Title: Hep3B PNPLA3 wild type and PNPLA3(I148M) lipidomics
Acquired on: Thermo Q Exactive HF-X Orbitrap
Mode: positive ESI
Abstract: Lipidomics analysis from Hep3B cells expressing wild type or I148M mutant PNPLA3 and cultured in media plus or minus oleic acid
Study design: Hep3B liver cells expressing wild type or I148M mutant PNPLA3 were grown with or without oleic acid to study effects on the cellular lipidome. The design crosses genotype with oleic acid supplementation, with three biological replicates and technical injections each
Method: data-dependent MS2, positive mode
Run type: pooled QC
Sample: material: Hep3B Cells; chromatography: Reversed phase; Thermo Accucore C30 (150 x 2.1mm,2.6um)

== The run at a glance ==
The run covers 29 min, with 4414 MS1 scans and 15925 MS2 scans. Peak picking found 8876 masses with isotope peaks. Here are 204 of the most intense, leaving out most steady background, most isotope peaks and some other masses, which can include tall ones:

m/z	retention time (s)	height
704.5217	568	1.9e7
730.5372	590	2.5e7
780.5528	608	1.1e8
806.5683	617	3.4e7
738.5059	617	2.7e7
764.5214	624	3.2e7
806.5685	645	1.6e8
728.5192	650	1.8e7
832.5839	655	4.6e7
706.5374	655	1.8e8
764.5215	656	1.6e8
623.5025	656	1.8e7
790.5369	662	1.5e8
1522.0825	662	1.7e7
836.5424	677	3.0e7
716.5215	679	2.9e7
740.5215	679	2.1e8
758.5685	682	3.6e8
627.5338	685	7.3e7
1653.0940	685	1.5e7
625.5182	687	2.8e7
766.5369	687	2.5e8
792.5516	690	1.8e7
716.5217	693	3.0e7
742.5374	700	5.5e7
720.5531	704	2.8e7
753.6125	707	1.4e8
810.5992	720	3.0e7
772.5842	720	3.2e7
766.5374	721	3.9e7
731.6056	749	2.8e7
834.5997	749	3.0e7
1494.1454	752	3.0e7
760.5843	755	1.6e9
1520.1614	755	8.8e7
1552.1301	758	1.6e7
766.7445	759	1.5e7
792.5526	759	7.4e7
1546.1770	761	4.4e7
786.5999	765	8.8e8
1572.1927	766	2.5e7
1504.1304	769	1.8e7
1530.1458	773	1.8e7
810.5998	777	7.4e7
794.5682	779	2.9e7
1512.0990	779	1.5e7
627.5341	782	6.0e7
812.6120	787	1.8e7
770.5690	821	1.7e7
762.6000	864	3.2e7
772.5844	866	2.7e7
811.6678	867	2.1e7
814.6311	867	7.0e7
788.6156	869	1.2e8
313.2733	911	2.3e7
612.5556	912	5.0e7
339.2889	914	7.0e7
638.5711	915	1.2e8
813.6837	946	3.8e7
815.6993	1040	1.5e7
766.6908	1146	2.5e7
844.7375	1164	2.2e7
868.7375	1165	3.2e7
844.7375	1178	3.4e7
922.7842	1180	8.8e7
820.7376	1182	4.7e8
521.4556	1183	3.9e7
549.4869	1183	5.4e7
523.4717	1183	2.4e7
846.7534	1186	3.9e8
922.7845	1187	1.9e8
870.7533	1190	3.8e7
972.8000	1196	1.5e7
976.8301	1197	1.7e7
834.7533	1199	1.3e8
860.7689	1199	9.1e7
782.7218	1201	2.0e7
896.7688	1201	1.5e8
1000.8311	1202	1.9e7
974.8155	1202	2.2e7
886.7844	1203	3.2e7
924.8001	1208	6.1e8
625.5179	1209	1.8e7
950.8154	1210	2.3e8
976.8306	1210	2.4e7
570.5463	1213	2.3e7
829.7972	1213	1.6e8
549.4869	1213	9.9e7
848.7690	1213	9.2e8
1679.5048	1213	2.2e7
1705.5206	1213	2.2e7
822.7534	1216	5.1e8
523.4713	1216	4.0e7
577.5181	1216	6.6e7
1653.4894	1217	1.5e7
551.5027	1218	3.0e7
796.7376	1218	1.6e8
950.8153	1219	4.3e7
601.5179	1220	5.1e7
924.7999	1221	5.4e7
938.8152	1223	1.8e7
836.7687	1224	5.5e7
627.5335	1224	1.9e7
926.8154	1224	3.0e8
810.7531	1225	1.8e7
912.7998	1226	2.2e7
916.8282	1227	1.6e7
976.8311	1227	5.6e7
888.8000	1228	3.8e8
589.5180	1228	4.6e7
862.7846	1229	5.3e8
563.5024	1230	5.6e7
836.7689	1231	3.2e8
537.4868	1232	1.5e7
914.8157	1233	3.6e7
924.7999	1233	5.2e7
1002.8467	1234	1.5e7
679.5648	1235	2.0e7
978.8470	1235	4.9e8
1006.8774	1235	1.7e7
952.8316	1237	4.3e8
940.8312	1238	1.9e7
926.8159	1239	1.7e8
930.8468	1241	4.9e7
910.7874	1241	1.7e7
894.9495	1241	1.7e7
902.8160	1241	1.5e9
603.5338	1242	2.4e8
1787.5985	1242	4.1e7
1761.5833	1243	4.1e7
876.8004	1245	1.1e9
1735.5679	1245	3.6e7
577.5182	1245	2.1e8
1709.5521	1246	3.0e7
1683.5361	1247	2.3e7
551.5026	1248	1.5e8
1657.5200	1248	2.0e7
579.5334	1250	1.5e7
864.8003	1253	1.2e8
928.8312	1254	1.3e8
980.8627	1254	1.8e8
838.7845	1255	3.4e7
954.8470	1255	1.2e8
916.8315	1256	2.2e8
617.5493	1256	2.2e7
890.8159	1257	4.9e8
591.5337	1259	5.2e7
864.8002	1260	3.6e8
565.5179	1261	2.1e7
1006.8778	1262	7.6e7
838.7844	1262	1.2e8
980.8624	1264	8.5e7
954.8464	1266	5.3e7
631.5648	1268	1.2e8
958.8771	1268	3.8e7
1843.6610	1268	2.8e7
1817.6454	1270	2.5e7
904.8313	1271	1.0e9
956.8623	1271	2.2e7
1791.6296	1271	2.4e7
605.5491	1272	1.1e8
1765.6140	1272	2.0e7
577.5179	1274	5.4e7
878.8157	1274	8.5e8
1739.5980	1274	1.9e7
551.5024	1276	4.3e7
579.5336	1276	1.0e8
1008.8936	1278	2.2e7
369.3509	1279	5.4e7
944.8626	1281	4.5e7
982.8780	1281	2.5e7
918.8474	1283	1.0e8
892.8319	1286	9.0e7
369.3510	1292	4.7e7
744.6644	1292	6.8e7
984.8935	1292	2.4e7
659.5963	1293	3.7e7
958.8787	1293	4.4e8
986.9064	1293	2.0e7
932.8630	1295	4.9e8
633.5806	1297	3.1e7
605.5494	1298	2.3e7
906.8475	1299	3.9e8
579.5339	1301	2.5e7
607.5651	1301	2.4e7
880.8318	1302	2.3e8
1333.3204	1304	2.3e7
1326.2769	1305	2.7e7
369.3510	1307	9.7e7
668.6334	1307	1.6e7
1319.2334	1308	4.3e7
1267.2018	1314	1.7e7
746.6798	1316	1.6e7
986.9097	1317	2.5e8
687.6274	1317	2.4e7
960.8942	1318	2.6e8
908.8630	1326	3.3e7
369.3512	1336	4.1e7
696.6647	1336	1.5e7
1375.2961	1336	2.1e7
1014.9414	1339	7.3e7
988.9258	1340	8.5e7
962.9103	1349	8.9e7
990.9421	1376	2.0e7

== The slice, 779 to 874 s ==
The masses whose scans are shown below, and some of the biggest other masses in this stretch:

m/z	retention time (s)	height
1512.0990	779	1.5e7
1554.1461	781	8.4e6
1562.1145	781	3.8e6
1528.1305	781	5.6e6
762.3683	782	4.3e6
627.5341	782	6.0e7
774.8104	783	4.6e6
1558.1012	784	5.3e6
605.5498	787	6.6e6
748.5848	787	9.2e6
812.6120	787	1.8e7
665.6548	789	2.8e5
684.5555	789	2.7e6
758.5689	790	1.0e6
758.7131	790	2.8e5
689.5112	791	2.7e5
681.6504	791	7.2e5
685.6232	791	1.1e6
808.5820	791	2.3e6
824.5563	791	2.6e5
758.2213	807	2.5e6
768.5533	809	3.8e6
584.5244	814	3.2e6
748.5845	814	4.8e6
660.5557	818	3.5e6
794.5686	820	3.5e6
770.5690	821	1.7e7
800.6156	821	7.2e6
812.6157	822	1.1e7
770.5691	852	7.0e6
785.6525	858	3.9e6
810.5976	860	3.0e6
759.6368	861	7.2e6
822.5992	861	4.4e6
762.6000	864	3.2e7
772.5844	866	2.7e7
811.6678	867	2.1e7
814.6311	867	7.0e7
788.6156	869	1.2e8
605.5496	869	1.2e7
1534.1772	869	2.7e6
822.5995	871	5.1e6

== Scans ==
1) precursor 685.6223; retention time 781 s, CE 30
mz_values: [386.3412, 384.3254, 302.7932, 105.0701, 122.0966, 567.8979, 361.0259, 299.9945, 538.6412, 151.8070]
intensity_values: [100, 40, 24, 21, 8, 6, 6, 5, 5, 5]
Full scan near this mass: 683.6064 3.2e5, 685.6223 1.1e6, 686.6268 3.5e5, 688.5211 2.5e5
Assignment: No confident match or formula.

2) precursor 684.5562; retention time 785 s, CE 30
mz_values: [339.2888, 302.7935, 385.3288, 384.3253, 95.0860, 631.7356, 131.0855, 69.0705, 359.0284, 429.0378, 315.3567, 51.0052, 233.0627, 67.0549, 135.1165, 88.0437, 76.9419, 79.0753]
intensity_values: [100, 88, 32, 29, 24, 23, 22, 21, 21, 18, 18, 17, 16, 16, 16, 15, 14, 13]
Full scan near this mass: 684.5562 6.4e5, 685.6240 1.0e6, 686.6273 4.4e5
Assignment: Tentative composition C43H74NO5+. A better scan would help confirm this.

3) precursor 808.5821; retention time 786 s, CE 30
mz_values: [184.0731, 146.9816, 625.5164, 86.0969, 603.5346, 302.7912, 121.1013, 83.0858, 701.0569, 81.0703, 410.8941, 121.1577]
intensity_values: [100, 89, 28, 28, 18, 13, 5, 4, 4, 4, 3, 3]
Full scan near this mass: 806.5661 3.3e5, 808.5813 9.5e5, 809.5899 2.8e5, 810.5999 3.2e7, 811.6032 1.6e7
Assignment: Tentative composition C44H84NNaO8P+. Estimated probability 0.75. Class: Glycerophospholipids. A better scan would help confirm this.
Assigned peaks: 146.9816 C2H5NaO4P+; 121.1013 C9H13+; 86.0969 C5H12N+

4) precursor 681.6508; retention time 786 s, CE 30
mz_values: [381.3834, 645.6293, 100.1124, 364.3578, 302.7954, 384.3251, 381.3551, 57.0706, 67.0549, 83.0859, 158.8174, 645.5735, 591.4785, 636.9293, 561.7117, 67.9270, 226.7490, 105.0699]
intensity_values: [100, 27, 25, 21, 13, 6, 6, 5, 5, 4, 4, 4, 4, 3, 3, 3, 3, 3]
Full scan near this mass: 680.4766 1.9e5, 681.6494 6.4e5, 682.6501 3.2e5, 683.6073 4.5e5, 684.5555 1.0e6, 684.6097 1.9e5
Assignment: Composition C42H85N2O4+; not identified further.

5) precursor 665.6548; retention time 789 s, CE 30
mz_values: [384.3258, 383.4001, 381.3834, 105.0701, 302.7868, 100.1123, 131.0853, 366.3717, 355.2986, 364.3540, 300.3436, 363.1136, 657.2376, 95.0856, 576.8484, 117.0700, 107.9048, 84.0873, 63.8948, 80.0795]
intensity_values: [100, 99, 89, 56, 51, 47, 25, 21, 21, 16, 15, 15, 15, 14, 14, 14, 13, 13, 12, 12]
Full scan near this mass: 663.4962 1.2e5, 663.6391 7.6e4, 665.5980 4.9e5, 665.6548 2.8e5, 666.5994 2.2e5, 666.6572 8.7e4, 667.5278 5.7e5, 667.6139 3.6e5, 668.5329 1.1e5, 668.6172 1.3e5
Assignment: Tentative composition C42H85N2O3+. The spectrum may be mixed.

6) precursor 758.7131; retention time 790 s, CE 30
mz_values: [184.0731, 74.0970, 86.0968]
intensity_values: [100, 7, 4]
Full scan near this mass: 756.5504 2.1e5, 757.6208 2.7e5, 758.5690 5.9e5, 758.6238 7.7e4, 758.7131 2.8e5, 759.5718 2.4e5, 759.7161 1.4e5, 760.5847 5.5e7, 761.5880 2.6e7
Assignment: Formula candidates: C46H97NO4P+ 0.32. The spectrum may be mixed.

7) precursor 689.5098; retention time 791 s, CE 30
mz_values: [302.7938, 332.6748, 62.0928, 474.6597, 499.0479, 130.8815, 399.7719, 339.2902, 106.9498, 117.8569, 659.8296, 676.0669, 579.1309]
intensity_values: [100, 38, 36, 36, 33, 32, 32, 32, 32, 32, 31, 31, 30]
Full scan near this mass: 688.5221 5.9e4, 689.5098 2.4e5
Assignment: Reads as inorganic or metal-containing ion. Estimated probability 0.65.

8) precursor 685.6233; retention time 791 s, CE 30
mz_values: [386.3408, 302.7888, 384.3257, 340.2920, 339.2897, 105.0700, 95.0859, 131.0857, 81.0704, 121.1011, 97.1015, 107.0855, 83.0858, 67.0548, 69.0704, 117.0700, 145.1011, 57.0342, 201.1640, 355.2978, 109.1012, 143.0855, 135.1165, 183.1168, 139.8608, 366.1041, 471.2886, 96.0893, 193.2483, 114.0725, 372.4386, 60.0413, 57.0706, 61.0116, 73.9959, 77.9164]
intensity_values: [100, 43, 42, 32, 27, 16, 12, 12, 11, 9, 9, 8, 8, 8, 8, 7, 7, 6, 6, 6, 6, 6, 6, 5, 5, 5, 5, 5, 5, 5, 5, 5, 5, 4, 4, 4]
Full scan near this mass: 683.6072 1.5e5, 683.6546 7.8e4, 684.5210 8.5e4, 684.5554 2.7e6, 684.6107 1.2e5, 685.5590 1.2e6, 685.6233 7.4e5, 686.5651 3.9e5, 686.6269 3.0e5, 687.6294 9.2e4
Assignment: Unassigned. The spectrum may be mixed.

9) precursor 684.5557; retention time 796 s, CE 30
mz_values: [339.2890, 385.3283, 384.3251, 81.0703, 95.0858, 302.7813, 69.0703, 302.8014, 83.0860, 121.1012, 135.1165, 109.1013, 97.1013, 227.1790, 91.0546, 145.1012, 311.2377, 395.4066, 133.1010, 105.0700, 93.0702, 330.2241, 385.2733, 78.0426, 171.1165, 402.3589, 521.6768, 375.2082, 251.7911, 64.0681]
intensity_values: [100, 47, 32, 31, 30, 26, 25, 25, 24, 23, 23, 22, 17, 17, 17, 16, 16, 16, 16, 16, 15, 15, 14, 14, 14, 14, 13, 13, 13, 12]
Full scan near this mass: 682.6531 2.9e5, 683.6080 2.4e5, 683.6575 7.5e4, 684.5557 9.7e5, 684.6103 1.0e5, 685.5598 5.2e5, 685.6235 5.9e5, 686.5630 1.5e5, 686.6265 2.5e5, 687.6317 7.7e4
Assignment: Tentative composition C43H74NO5+. Estimated probability 0.89.
Assigned peaks: 402.3589 C23H48NO4+; 311.2377 C22H31O+; 227.1790 C17H23+; 171.1165 C13H15+; 145.1012 C11H13+; 135.1165 C10H15+; 133.1010 C10H13+; 121.1012 C9H13+; 109.1013 C8H13+; 105.0700 C8H9+; 97.1013 C7H13+; 95.0858 C7H11+; 93.0702 C7H9+; 91.0546 C7H7+; 83.0860 C6H11+; 81.0703 C6H9+; 69.0703 C5H9+

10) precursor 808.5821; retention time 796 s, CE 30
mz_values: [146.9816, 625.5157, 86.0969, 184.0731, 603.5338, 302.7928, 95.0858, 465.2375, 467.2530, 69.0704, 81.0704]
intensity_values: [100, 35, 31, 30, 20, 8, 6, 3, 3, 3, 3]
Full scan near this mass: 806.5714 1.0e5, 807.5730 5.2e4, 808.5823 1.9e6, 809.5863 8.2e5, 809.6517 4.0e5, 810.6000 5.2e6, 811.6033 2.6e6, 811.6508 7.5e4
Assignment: Likely formula C44H84NO8P ([M+Na]+, ion C44H84NNaO8P+). Estimated probability 0.70.
Assigned peaks: 603.5338 C37H72NaO4+; 146.9816 C2H5NaO4P+; 95.0858 C7H11+; 86.0969 C5H12N+

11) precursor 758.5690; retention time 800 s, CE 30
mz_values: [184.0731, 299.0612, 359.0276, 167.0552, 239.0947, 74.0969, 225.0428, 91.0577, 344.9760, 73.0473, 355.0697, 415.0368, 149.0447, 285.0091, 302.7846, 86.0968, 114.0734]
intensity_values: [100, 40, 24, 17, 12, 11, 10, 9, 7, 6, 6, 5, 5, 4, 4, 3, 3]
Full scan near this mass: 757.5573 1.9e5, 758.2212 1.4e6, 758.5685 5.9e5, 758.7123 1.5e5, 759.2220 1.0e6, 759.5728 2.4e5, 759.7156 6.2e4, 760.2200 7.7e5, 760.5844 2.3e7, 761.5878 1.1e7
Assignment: Likely formula C42H80NO8P ([M+H]+, ion C42H81NO8P+). Estimated probability 0.87. The spectrum may be mixed.
Assigned peaks: 239.0947 C15H13NO2+•; 184.0731 C5H15NO4P+; 149.0447 C5H9O5+; 74.0969 C4H12N+

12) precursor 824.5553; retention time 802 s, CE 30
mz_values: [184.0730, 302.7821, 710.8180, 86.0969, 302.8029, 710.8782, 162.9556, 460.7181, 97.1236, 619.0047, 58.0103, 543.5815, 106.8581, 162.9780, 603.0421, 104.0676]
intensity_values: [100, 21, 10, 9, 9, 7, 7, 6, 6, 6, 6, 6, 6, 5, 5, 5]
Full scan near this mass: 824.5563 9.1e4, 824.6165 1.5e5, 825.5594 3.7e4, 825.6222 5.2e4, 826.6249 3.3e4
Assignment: Elutes with scan 10, and together they fit one molecule, C44H84NO8P, as [M+Na]+ there and [M+K]+ here. Likely the lipid PC 36:2 (C44H84NO8P, [M+K]+). This ion alone may not settle the call. Estimated probability 0.86. The spectrum may be mixed.
Assigned peaks: 162.9556 C2H5KO4P+; 86.0969 C5H12N+

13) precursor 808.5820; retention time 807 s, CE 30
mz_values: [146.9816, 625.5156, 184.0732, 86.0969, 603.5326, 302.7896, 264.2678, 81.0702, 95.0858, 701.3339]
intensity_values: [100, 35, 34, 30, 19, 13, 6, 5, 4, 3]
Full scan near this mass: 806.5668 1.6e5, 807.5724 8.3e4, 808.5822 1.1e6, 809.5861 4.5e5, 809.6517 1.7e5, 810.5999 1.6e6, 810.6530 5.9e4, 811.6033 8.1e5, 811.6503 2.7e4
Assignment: Comes out with scan 12, and the two masses fit one molecule, C44H84NO8P, as [M+K]+ there and [M+Na]+ here. That would make the ion C44H84NNaO8P+.
Assigned peaks: 603.5326 C37H72NaO4+; 146.9816 C2H5NaO4P+; 86.0969 C5H12N+; 81.0702 C6H9+

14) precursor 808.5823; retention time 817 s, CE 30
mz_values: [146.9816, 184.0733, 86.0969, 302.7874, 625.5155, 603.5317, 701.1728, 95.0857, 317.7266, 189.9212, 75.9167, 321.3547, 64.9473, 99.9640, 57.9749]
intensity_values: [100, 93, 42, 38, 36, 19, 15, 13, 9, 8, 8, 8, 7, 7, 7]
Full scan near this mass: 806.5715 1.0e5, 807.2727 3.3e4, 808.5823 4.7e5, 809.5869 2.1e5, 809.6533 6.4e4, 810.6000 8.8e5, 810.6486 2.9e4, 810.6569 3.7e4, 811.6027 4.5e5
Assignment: This mass peaks at the same time as that of scan 12, and the two masses fit one molecule, C44H84NO8P, as [M+K]+ there and [M+Na]+ here. The ion is then C44H84NNaO8P+.
Assigned peaks: 146.9816 C2H5NaO4P+; 95.0857 C7H11+; 86.0969 C5H12N+

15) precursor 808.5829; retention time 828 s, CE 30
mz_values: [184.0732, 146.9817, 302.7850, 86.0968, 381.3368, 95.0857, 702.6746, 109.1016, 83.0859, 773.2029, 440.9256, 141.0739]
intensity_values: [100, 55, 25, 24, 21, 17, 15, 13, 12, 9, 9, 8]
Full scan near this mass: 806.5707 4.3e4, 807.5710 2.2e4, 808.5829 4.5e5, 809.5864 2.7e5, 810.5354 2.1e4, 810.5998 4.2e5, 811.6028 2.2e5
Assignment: This mass peaks at the same time as that of scan 12, and together they fit one molecule, C44H84NO8P, as [M+K]+ there and [M+Na]+ here. So this ion is probably C44H84NNaO8P+.
Assigned peaks: 381.3368 C24H45O3+; 146.9817 C2H5NaO4P+; 109.1016 C8H13+; 95.0857 C7H11+; 86.0968 C5H12N+; 83.0859 C6H11+

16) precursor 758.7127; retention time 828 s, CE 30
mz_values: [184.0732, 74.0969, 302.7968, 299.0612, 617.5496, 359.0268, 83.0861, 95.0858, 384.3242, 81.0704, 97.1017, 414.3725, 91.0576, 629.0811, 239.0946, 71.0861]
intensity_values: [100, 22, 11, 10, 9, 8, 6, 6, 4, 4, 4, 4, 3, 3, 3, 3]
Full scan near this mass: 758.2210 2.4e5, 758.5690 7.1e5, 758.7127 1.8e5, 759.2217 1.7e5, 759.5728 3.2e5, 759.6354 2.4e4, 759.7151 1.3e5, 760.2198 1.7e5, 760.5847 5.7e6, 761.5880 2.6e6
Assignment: Formula candidates: C46H97NO4P+ 0.08. The spectrum may be mixed.

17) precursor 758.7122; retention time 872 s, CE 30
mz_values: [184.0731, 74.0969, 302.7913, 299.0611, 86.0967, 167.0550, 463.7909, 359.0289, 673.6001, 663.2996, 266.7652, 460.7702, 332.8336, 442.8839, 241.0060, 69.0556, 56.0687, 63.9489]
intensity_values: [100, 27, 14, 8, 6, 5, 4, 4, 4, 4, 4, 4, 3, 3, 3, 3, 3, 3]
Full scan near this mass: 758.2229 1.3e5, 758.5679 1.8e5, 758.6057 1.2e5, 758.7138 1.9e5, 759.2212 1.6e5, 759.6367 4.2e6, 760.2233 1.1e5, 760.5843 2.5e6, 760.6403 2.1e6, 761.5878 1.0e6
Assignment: No annotation. The spectrum may be mixed.

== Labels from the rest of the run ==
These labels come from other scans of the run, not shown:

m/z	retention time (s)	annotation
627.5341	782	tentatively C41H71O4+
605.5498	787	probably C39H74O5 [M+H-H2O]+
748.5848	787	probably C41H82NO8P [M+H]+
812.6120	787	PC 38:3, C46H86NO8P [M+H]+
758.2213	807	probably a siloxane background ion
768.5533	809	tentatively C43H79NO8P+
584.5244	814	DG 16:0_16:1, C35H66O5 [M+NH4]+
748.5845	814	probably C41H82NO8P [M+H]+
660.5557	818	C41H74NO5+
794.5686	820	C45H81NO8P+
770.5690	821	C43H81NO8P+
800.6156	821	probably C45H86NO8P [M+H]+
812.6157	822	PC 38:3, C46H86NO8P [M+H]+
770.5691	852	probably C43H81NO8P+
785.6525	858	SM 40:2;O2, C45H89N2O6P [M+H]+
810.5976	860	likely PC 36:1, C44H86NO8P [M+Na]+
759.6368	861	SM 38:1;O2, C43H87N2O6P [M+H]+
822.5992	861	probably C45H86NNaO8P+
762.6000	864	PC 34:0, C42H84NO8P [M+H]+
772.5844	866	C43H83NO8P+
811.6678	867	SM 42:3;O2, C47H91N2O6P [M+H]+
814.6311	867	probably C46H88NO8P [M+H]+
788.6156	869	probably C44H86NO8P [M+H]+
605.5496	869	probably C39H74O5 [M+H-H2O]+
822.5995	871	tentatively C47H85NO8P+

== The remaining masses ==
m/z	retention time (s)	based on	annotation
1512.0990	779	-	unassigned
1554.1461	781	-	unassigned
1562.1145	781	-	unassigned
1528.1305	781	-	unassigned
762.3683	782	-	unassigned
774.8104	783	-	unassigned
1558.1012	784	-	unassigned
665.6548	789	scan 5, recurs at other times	tentatively C42H85N2O3+ (the spectrum may be mixed) (perhaps background, or a peak's tail)
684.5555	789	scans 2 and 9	tentatively C43H74NO5+
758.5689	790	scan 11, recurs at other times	probably C42H80NO8P [M+H]+ (the spectrum may be mixed) (perhaps background, or a peak's tail)
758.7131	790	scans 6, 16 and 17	unassigned
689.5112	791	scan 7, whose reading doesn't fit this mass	unassigned
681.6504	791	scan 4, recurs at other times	probably C42H85N2O4+ (perhaps background, or a peak's tail)
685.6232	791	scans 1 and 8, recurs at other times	unassigned (perhaps background, or a peak's tail)
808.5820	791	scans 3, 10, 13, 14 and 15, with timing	probably [M+Na]+ of the molecule that gives 824.5563 (likely PC 36:2)
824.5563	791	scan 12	likely PC 36:2, C44H84NO8P [M+K]+ (the spectrum may be mixed)
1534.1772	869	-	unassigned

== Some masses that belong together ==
- At 791 s, 2 masses probably come from one molecule, likely PC 36:2 (C44H84NO8P): 824.5563 [M+K]+ and 808.5820 [M+Na]+.